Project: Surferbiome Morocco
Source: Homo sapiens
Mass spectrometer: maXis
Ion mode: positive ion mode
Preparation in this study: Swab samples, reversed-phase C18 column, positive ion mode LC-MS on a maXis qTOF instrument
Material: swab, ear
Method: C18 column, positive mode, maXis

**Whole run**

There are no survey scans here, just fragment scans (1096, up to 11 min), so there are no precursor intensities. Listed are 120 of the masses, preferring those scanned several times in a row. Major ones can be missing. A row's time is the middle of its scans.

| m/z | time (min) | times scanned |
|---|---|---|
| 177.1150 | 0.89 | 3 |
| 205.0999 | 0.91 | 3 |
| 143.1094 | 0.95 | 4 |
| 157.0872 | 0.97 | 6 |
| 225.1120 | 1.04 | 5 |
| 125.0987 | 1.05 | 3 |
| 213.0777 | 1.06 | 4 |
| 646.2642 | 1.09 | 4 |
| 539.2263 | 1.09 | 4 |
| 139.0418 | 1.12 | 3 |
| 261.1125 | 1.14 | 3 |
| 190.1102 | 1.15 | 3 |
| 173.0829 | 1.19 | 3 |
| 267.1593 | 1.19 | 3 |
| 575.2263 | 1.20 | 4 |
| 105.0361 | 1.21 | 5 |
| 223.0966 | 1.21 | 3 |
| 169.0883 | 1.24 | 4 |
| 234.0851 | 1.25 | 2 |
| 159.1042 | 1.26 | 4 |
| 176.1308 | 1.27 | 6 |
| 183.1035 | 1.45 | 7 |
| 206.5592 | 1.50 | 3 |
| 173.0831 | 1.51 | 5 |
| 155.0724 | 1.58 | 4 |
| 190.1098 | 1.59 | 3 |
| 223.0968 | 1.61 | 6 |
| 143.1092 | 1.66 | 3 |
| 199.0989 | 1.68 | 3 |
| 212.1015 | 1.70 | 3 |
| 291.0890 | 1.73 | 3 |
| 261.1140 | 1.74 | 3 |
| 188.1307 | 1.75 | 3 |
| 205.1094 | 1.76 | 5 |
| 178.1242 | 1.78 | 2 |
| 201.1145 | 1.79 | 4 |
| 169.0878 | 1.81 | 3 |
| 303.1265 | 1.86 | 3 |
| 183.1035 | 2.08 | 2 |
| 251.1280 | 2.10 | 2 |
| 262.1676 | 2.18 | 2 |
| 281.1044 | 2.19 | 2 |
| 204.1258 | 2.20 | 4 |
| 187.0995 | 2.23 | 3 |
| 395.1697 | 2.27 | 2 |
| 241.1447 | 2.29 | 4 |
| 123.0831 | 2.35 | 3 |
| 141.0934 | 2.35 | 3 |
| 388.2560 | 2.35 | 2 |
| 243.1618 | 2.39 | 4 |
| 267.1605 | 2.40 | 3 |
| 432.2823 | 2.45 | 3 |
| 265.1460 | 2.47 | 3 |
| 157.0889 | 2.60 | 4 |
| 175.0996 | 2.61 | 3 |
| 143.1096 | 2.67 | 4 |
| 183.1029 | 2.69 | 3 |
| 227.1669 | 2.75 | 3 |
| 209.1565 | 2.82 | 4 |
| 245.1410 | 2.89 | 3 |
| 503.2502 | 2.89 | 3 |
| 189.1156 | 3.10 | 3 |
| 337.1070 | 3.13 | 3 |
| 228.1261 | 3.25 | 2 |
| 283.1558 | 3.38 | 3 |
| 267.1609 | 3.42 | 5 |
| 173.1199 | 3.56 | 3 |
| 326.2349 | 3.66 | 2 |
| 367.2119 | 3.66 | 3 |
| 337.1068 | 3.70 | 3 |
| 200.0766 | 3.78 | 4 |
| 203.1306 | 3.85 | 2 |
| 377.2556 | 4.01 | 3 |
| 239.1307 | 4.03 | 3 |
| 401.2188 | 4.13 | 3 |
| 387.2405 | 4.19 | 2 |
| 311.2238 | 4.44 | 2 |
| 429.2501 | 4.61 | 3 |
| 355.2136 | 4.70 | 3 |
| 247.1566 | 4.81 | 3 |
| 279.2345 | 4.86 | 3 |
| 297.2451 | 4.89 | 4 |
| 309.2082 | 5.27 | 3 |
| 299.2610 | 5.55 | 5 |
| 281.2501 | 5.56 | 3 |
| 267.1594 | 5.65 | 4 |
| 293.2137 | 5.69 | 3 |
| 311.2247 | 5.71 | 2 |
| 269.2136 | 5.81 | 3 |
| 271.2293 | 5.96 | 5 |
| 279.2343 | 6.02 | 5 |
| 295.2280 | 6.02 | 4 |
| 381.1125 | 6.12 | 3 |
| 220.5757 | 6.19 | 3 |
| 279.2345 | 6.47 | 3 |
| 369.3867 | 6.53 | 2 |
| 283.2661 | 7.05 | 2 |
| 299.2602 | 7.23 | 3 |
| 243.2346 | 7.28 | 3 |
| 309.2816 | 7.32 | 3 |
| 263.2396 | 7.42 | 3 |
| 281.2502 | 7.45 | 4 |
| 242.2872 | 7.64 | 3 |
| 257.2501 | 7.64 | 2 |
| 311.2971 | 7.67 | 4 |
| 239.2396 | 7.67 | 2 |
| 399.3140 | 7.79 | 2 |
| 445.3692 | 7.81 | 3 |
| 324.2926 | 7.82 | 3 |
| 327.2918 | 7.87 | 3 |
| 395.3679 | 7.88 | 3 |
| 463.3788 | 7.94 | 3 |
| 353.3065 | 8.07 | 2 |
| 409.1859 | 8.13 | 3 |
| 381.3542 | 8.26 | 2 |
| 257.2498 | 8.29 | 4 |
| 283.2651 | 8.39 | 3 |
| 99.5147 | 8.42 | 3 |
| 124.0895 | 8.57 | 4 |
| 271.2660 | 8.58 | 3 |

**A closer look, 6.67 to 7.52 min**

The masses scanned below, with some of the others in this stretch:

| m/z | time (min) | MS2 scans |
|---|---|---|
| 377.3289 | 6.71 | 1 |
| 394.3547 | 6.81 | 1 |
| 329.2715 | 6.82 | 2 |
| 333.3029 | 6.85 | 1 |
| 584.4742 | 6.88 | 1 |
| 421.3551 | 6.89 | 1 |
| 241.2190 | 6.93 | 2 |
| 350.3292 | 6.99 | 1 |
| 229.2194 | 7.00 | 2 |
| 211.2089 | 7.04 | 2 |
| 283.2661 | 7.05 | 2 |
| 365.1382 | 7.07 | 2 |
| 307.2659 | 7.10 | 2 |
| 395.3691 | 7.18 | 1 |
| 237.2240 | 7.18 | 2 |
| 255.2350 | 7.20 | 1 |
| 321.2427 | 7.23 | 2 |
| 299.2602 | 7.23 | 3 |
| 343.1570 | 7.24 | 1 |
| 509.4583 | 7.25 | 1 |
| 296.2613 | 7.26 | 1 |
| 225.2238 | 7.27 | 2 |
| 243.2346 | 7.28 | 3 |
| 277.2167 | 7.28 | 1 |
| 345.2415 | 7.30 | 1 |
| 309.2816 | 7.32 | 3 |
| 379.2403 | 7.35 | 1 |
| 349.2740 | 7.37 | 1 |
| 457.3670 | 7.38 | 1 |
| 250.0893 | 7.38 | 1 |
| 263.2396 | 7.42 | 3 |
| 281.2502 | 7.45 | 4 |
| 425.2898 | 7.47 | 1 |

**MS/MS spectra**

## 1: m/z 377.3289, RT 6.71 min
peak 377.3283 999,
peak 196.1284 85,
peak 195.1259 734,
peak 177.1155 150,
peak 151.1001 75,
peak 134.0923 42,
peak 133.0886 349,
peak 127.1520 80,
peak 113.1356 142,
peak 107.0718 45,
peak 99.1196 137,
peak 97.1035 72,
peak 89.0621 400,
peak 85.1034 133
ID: Likely formula C21H44O5 ([M+H]+, ion C21H45O5+). Confidence 0.96. Class: Organooxygen compounds.
Candidates for C21H44O5 [M+H]+, with the chance of each: 2-[2-[2-(2-tridecoxyethoxy)ethoxy]ethoxy]ethanol, CCCCCCCCCCCCCOCCOCCOCCOCCO (0.43); 2-[2-[2-[2-(11-methyldodecoxy)ethoxy]ethoxy]ethoxy]ethanol, CC(C)CCCCCCCCCCOCCOCCOCCOCCO (0.05); other (0.52)
Fragment ions: 377.3283 = precursor; 195.1259 = C8H19O5+; 177.1155 = C8H17O4+; 107.0718 = C4H11O3+; 97.1035 = C7H13+; 85.1034 = C6H13+

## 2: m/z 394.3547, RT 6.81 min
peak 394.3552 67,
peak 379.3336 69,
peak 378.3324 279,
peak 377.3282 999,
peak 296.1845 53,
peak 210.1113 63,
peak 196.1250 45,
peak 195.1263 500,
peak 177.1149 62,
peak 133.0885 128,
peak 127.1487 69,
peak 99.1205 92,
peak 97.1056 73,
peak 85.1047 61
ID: Likely formula C21H44O5 ([M+NH4]+, ion C21H48NO5+). Confidence 0.94. Class: Organooxygen compounds.
Candidates for C21H44O5 [M+NH4]+, with the chance of each: 2-[2-[2-(2-tridecoxyethoxy)ethoxy]ethoxy]ethanol, CCCCCCCCCCCCCOCCOCCOCCOCCO (0.24); 2-[2-[2-[2-(11-methyldodecoxy)ethoxy]ethoxy]ethoxy]ethanol, CC(C)CCCCCCCCCCOCCOCCOCCOCCO (0.10); CCCCCCCCCC(C)CCOCCOCCOCCOCCO (in silico) (0.03); other (0.63)
Fragment ions: 394.3552 = precursor; 377.3282 = C21H45O5+ (loss of NH3); 127.1487 = C9H19+

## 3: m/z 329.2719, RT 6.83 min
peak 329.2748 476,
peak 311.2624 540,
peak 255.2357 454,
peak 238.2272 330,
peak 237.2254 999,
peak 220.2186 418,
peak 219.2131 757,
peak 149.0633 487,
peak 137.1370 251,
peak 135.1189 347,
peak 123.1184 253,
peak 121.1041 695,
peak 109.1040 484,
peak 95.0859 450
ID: Likely the lipid MG 16:1 (C19H36O4, [M+H]+).

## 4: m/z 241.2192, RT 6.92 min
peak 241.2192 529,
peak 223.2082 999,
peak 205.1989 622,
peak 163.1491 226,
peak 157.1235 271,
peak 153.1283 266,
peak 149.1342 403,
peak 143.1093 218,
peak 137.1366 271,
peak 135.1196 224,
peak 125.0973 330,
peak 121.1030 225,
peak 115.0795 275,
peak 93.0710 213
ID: Likely formula C15H28O2 ([M+H]+, ion C15H29O2+). Confidence 0.92.
Fragment ions: 241.2192 = precursor; 223.2082 = C15H27O+ (loss of H2O); 205.1989 = C15H25+ (loss of 2 H2O); 163.1491 = C12H19+; 157.1235 = C9H17O2+ (loss of C6H12); 153.1283 = C10H17O+ (loss of C5H12O); 143.1093 = C8H15O2+ (loss of C7H14); 125.0973 = C8H13O+; 121.1030 = C9H13+; 93.0710 = C7H9+

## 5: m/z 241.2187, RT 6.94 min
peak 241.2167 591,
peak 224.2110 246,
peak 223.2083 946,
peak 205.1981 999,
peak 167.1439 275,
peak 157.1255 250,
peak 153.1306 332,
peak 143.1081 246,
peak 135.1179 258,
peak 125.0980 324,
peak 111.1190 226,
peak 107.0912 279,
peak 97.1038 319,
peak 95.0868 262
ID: Likely formula C15H28O2 ([M+H]+, ion C15H29O2+). Confidence 0.90.
Fragment ions: 241.2167 = precursor; 223.2083 = C15H27O+ (loss of H2O); 205.1981 = C15H25+ (loss of 2 H2O); 167.1439 = C11H19O+ (loss of C4H10O); 143.1081 = C8H15O2+ (loss of C7H14); 125.0980 = C8H13O+; 111.1190 = C8H15+; 95.0868 = C7H11+

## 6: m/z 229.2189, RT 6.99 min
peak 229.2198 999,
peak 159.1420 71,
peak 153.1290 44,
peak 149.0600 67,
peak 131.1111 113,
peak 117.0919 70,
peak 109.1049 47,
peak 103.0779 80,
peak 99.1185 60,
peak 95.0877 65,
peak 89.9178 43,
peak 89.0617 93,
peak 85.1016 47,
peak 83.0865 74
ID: Best ion formula, uncertain: C14H29O2+.

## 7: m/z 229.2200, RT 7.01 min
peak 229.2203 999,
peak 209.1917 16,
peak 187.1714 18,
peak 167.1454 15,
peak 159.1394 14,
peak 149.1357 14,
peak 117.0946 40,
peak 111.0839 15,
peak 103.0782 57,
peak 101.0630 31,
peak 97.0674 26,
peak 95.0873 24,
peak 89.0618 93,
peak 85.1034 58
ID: Likely formula C14H28O2 ([M+H]+, ion C14H29O2+). Confidence 0.93. Class: Fatty Acyls.
Fragment ions: 229.2203 = precursor; 187.1714 = C11H23O2+ (loss of C3H6); 167.1454 = C11H19O+; 159.1394 = C9H19O2+ (loss of C5H10); 97.0674 = C6H9O+; 95.0873 = C7H11+; 85.1034 = C6H13+

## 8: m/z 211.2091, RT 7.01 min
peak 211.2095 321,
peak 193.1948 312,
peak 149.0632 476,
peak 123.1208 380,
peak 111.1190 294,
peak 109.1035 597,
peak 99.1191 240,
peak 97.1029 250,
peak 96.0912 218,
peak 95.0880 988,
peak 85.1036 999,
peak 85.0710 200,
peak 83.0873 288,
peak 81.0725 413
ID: Elutes with scan 7, and the two masses fit one molecule, C14H28O2, as [M+H]+ there and [M+H-H2O]+ here. So this ion is probably C14H27O+.
Candidates for C14H28O2 [M+H-H2O]+, with the chance of each: Myristic acid, CCCCCCCCCCCCCC(=O)O (0.23); 1-hydroxytetradecan-4-one, CCCCCCCCCCC(=O)CCCO (0.06); other (0.71)
Fragment ions: 211.2095 = precursor; 193.1948 = C14H25+ (loss of H2O); 111.1190 = C8H15+; 109.1035 = C8H13+; 99.1191 = C7H15+; 97.1029 = C7H13+; 95.0880 = C7H11+; 85.1036 = C6H13+; 83.0873 = C6H11+

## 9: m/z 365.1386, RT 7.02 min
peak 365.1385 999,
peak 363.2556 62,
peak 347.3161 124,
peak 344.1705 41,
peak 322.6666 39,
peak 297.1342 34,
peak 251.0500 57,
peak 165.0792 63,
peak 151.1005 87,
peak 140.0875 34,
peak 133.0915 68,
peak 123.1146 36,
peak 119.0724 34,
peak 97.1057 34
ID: Best ion formula, uncertain: C20H22NaO5+. Another ion of the same compound would help confirm this.

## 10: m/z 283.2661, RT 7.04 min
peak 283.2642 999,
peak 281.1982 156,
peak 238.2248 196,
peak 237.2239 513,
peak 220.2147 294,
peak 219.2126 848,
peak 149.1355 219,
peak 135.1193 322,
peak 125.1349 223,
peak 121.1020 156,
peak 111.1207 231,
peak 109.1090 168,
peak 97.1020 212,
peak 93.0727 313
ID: A weak lead: FA 16:1 ethyl ester, C18H34O2, [M+H]+.

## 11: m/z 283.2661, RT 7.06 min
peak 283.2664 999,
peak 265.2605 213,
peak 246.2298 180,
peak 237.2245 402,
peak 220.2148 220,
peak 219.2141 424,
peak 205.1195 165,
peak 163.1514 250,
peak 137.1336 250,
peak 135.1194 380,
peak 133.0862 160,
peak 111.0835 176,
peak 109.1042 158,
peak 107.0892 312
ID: A weak lead: FA 16:1 ethyl ester, C18H34O2, [M+H]+. Some main peaks are unassigned, so the spectrum may be mixed.

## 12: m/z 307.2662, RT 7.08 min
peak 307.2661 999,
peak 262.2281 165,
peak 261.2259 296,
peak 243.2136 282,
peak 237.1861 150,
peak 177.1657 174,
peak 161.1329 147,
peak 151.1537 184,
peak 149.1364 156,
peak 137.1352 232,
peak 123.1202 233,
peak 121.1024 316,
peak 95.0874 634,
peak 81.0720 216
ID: A weak lead: FA 18:3 ethyl ester, C20H34O2, [M+H]+.

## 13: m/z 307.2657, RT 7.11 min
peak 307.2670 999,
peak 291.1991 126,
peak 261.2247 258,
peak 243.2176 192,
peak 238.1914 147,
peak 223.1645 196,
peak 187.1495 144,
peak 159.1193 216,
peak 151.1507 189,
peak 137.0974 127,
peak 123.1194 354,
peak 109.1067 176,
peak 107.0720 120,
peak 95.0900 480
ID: Composition C20H35O2+; not identified further.

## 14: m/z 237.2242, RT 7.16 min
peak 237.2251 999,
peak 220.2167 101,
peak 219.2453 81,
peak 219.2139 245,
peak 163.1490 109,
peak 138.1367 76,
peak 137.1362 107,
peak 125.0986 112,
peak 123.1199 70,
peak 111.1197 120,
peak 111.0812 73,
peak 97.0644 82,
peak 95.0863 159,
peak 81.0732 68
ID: Composition C16H29O+; not identified further.

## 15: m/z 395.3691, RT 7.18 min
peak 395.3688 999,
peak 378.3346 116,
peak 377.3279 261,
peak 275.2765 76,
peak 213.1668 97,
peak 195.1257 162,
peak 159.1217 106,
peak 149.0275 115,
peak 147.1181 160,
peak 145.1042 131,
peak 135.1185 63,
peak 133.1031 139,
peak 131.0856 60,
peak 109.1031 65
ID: Best ion formula, uncertain: C29H47+. This scan alone may not settle the call. Confidence 0.80.
Candidates, with the chance of each: CC=C(CCC(C)C1CCC2C3CC=C4C=CCCC4(C)C3CCC12C)C(C)C as [M+H]+ (0.05); CCC(C=CC(C)C1CCC2C3CC=C4CC=CCC4(C)C3CCC12C)C(C)C as [M+H]+ (0.04); CCC(C=CC(C)C1CCC2C3CC=C4C=CCCC4(C)C3CCC12C)C(C)C as [M+H]+ (0.04); Ikshusterol, CCC(CCC(C)C1CCC2C3C(O)C=C4CC(O)CCC4(C)C3CCC12C)C(C)C as [M+H-2H2O]+ (0.03); other (0.84)
Fragment ions: 395.3688 = precursor; 275.2765 = C20H35+; 213.1668 = C16H21+; 147.1181 = C11H15+; 135.1185 = C10H15+; 133.1031 = C10H13+; 131.0856 = C10H11+; 109.1031 = C8H13+

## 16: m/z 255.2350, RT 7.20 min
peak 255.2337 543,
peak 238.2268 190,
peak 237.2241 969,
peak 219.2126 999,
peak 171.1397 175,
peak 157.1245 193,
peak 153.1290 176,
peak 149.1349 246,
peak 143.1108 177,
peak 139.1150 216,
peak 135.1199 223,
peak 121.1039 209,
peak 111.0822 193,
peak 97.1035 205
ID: Composition C16H31O2+; not identified further. Confidence 1.00.
Fragment ions: 255.2337 = precursor; 237.2241 = C16H29O+ (loss of H2O); 219.2126 = C16H27+ (loss of 2 H2O); 171.1397 = C10H19O2+ (loss of C6H12); 157.1245 = C9H17O2+ (loss of C7H14); 153.1290 = C10H17O+; 121.1039 = C9H13+; 111.0822 = C7H11O+; 97.1035 = C7H13+

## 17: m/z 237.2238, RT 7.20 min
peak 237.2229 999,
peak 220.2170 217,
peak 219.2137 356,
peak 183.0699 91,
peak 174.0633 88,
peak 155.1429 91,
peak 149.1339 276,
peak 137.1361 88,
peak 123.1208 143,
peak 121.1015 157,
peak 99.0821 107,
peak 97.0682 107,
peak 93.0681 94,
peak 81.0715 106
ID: Composition C16H29O+; not identified further.

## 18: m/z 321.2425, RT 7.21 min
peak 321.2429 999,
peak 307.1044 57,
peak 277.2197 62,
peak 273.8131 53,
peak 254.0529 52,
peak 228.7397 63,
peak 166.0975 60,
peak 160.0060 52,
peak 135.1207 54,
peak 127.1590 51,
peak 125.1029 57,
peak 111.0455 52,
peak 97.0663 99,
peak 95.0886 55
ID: Best ion formula, uncertain: C20H33O3+. This scan alone may not settle the call.

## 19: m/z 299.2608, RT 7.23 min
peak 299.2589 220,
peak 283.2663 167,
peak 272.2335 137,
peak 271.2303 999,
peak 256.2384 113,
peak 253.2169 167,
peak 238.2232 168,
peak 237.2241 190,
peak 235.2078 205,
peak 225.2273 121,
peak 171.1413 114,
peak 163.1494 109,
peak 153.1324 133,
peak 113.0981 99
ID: Composition C18H35O3+; not identified further. Confidence 0.98.
Candidates for C18H34O3 [M+H]+, with the chance of each: 12-Oxooctadecanoic acid, CCCCCCC(=O)CCCCCCCCCCC(=O)O (0.07); 10-Oxooctadecanoic acid, CCCCCCCCC(=O)CCCCCCCCC(=O)O (0.05); FA 18:1+1O, CCCCCCCCC1OC1CCCCCCCC(=O)O (0.04); 8-oxo-octadecanoic acid, CCCCCCCCCCC(=O)CCCCCCC(=O)O (0.04); other (0.80)
Fragment ions: 299.2589 = precursor; 271.2303 = C16H31O3+ (loss of C2H4); 253.2169 = C16H29O2+ (loss of C2H6O); 237.2241 = C16H29O+ (loss of C2H6O2); 235.2078 = C16H27O+; 171.1413 = C10H19O2+; 163.1494 = C12H19+; 113.0981 = C7H13O+

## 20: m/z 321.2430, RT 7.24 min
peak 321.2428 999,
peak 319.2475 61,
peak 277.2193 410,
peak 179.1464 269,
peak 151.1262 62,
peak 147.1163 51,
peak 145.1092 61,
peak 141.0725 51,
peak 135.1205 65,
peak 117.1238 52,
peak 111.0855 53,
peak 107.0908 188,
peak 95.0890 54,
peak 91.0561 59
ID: Composition C18H34NaO3+; not identified further. Another ion of the same compound would help confirm this.

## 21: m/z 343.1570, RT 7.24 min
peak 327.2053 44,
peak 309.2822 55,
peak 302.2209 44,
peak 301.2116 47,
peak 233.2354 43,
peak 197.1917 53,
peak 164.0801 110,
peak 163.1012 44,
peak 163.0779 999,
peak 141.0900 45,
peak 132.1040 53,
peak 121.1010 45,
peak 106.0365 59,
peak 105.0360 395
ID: [M+H]+ of C20H22O5; probably Di(propylene glycol) dibenzoate, CC(COCC(C)OC(=O)c1ccccc1)OC(=O)c1ccccc1 or a near isomer. Confidence 0.75. Class: Benzene and substituted derivatives.
Candidates for C20H22O5 [M+H]+, with the chance of each: Di(propylene glycol) dibenzoate, CC(COCC(C)OC(=O)c1ccccc1)OC(=O)c1ccccc1 (0.46); 2-(2-benzoyloxypropoxy)propyl benzoate, CC(COC(=O)c1ccccc1)OCC(C)OC(=O)c1ccccc1 (0.08); 3-(3-benzoyloxypropoxy)propyl benzoate, O=C(OCCCOCCCOC(=O)c1ccccc1)c1ccccc1 (0.07); other (0.39)
Fragment ions: 163.0779 = C10H11O2+; 121.1010 = C9H13+; 105.0360 = C7H5O+

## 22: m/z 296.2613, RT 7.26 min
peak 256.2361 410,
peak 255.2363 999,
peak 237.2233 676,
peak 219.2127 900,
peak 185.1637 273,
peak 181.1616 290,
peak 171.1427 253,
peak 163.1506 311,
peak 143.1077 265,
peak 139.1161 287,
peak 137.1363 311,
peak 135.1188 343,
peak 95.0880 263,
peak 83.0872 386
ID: Best ion formula, uncertain: C18H34NO2+. Confidence 0.82.
Fragment ions: 255.2363 = C16H31O2+ (loss of C2H3N); 237.2233 = C16H29O+ (loss of C2H5NO); 219.2127 = C16H27+ (loss of C2H7NO2); 181.1616 = C12H21O+; 163.1506 = C12H19+; 143.1077 = C8H15O2+; 135.1188 = C10H15+; 95.0880 = C7H11+; 83.0872 = C6H11+

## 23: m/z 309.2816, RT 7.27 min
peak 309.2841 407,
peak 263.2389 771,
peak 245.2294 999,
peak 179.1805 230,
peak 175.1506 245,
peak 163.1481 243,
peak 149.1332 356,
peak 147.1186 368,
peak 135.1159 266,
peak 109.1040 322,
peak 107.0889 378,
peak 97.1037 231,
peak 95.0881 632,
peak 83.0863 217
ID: Likely formula C20H36O2 ([M+H]+, ion C20H37O2+). Confidence 0.93. Class: Fatty Acyls.
Fragment ions: 309.2841 = precursor; 263.2389 = C18H31O+ (loss of C2H6O); 245.2294 = C18H29+; 179.1805 = C13H23+; 163.1481 = C12H19+; 149.1332 = C11H17+; 147.1186 = C11H15+; 97.1037 = C7H13+; 95.0881 = C7H11+; 83.0863 = C6H11+

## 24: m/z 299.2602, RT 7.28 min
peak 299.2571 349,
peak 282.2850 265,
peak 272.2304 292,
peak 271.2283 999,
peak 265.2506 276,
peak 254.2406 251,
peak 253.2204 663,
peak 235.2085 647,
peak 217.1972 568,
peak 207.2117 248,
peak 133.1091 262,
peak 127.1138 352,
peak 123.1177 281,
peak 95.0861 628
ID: Composition C18H35O3+; not identified further. Confidence 0.95.
Candidates for C18H34O3 [M+H]+, with the chance of each: methyl 2-tetradecyloxirane-2-carboxylate, CCCCCCCCCCCCCCC1(C(=O)OC)CO1 (0.05); ethyl 13-oxohexadecanoate, CCCC(=O)CCCCCCCCCCCC(=O)OCC (0.03); 10-Oxooctadecanoic acid, CCCCCCCCC(=O)CCCCCCCCC(=O)O (0.03); other (0.89)
Fragment ions: 299.2571 = precursor; 271.2283 = C16H31O3+ (loss of C2H4); 253.2204 = C16H29O2+ (loss of C2H6O); 235.2085 = C16H27O+; 217.1972 = C16H25+; 207.2117 = C15H27+ (loss of C3H8O3); 127.1138 = C8H15O+; 123.1177 = C9H15+; 95.0861 = C7H11+

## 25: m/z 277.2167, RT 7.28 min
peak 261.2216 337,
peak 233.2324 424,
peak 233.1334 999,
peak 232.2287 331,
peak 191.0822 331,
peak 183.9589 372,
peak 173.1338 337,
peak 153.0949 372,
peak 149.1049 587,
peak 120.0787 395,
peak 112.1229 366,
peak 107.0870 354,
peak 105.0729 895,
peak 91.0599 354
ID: Best ion formula, uncertain: C18H29O2+. Possibly formed in the source. Some main peaks are unassigned, so the spectrum may be mixed.

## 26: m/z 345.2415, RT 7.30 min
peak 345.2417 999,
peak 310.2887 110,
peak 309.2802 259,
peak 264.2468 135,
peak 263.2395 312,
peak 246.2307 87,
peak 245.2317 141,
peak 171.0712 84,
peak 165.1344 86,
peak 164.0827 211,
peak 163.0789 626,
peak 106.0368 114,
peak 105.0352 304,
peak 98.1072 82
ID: Composition C20H34NaO3+; not identified further. Another ion of the same compound would help confirm this.

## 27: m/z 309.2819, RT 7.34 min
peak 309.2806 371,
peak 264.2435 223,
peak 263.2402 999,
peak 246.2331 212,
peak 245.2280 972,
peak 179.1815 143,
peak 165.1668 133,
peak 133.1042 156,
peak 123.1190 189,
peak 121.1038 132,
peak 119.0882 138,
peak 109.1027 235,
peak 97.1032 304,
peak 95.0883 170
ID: Composition C20H37O2+; not identified further. Confidence 1.00. Class: Fatty Acyls.
Fragment ions: 309.2806 = precursor; 263.2402 = C18H31O+ (loss of C2H6O); 245.2280 = C18H29+; 179.1815 = C13H23+; 165.1668 = C12H21+; 123.1190 = C9H15+; 121.1038 = C9H13+; 119.0882 = C9H11+; 109.1027 = C8H13+; 97.1032 = C7H13+

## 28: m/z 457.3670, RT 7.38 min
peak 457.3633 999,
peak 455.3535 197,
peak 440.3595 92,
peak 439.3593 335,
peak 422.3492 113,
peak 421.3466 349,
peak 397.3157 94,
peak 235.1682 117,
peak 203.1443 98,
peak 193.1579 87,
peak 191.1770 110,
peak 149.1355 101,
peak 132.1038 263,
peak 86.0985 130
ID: Mass differences fit H2O to 439.3593, 2 H2O to 421.3466. Small ions: 86.0985 C5H12N+. Possible markers: 86.0985 (leucine or isoleucine immonium).

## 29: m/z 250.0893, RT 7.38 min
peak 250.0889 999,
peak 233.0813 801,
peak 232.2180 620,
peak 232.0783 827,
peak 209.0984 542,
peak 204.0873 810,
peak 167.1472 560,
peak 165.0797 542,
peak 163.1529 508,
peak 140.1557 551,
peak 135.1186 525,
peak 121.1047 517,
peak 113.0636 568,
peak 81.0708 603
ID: Composition C16H12NO2+; not identified further. This scan alone may not settle the call. Some main peaks are unassigned, so the spectrum may be mixed.

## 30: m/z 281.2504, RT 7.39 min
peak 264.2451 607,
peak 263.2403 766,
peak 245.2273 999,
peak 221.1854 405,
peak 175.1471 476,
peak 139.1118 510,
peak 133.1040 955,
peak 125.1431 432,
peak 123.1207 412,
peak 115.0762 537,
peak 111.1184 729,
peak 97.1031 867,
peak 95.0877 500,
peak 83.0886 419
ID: Composition C18H33O2+; not identified further. Confidence 0.99.
Fragment ions: 263.2403 = C18H31O+ (loss of H2O); 245.2273 = C18H29+ (loss of 2 H2O); 139.1118 = C9H15O+; 133.1040 = C10H13+; 115.0762 = C6H11O2+; 111.1184 = C8H15+; 97.1031 = C7H13+; 95.0877 = C7H11+

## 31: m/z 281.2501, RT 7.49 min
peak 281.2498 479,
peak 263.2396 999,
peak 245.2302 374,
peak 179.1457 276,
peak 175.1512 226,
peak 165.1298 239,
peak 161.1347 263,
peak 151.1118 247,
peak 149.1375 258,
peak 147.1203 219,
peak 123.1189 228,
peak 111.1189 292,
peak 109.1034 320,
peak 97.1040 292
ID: Composition C18H33O2+; not identified further. Confidence 1.00.
Fragment ions: 281.2498 = precursor; 263.2396 = C18H31O+ (loss of H2O); 245.2302 = C18H29+ (loss of 2 H2O); 179.1457 = C12H19O+; 165.1298 = C11H17O+; 151.1118 = C10H15O+; 123.1189 = C9H15+; 111.1189 = C8H15+; 109.1034 = C8H13+

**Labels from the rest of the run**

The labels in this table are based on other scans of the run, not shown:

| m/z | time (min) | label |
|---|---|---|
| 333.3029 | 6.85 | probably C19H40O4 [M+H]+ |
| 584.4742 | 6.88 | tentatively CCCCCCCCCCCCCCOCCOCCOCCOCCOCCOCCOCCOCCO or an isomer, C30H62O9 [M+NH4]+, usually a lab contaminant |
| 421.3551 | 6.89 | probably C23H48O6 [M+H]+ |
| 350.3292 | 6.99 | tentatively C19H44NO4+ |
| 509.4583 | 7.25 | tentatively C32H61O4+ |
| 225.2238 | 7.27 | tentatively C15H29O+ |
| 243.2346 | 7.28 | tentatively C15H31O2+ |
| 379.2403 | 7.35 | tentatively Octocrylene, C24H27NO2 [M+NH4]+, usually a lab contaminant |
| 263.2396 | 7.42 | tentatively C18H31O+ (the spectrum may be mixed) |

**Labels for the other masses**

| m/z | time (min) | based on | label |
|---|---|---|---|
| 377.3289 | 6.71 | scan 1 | probably C21H44O5 [M+H]+ |
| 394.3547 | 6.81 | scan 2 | probably C21H44O5 [M+NH4]+ |
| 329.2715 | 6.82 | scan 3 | likely MG 16:1, C19H36O4 [M+H]+ |
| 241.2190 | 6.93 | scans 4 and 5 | probably C15H28O2 [M+H]+ |
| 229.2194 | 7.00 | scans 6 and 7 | probably C14H28O2 [M+H]+ |
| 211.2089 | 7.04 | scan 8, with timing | probably [M+H-H2O]+ of the molecule that gives 229.2194 (C14H28O2) |
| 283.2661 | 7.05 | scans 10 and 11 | tentatively FA 16:1 ethyl ester, C18H34O2 [M+H]+ |
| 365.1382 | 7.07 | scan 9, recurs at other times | tentatively C20H22NaO5+ (perhaps background, or a peak's tail) |
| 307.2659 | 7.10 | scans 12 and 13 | tentatively FA 18:3 ethyl ester, C20H34O2 [M+H]+ |
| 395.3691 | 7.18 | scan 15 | tentatively C29H47+ |
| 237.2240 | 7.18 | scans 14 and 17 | probably C16H29O+ |
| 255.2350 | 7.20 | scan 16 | C16H31O2+ |
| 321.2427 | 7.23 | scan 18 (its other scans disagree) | tentatively C20H33O3+ |
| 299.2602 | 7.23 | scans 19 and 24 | C18H35O3+ |
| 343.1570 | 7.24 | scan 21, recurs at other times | likely Di(propylene glycol) dibenzoate or an isomer, C20H22O5 [M+H]+, usually a lab contaminant (perhaps background, or a peak's tail) |
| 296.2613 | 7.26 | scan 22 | tentatively C18H34NO2+ |
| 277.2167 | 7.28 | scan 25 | tentatively C18H29O2+ (the spectrum may be mixed) |
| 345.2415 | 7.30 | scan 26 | probably C20H34NaO3+ |
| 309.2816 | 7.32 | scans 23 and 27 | probably C20H36O2 [M+H]+ |
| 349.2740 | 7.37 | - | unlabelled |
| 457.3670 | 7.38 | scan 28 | unlabelled |
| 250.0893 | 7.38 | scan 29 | probably C16H12NO2+ (the spectrum may be mixed) |
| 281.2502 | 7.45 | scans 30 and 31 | C18H33O2+ |
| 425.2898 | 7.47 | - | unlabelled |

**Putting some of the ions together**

- At 7.00 min, 2 masses probably come from one molecule, C14H28O2: 229.2194 [M+H]+ and 211.2089 [M+H-H2O]+.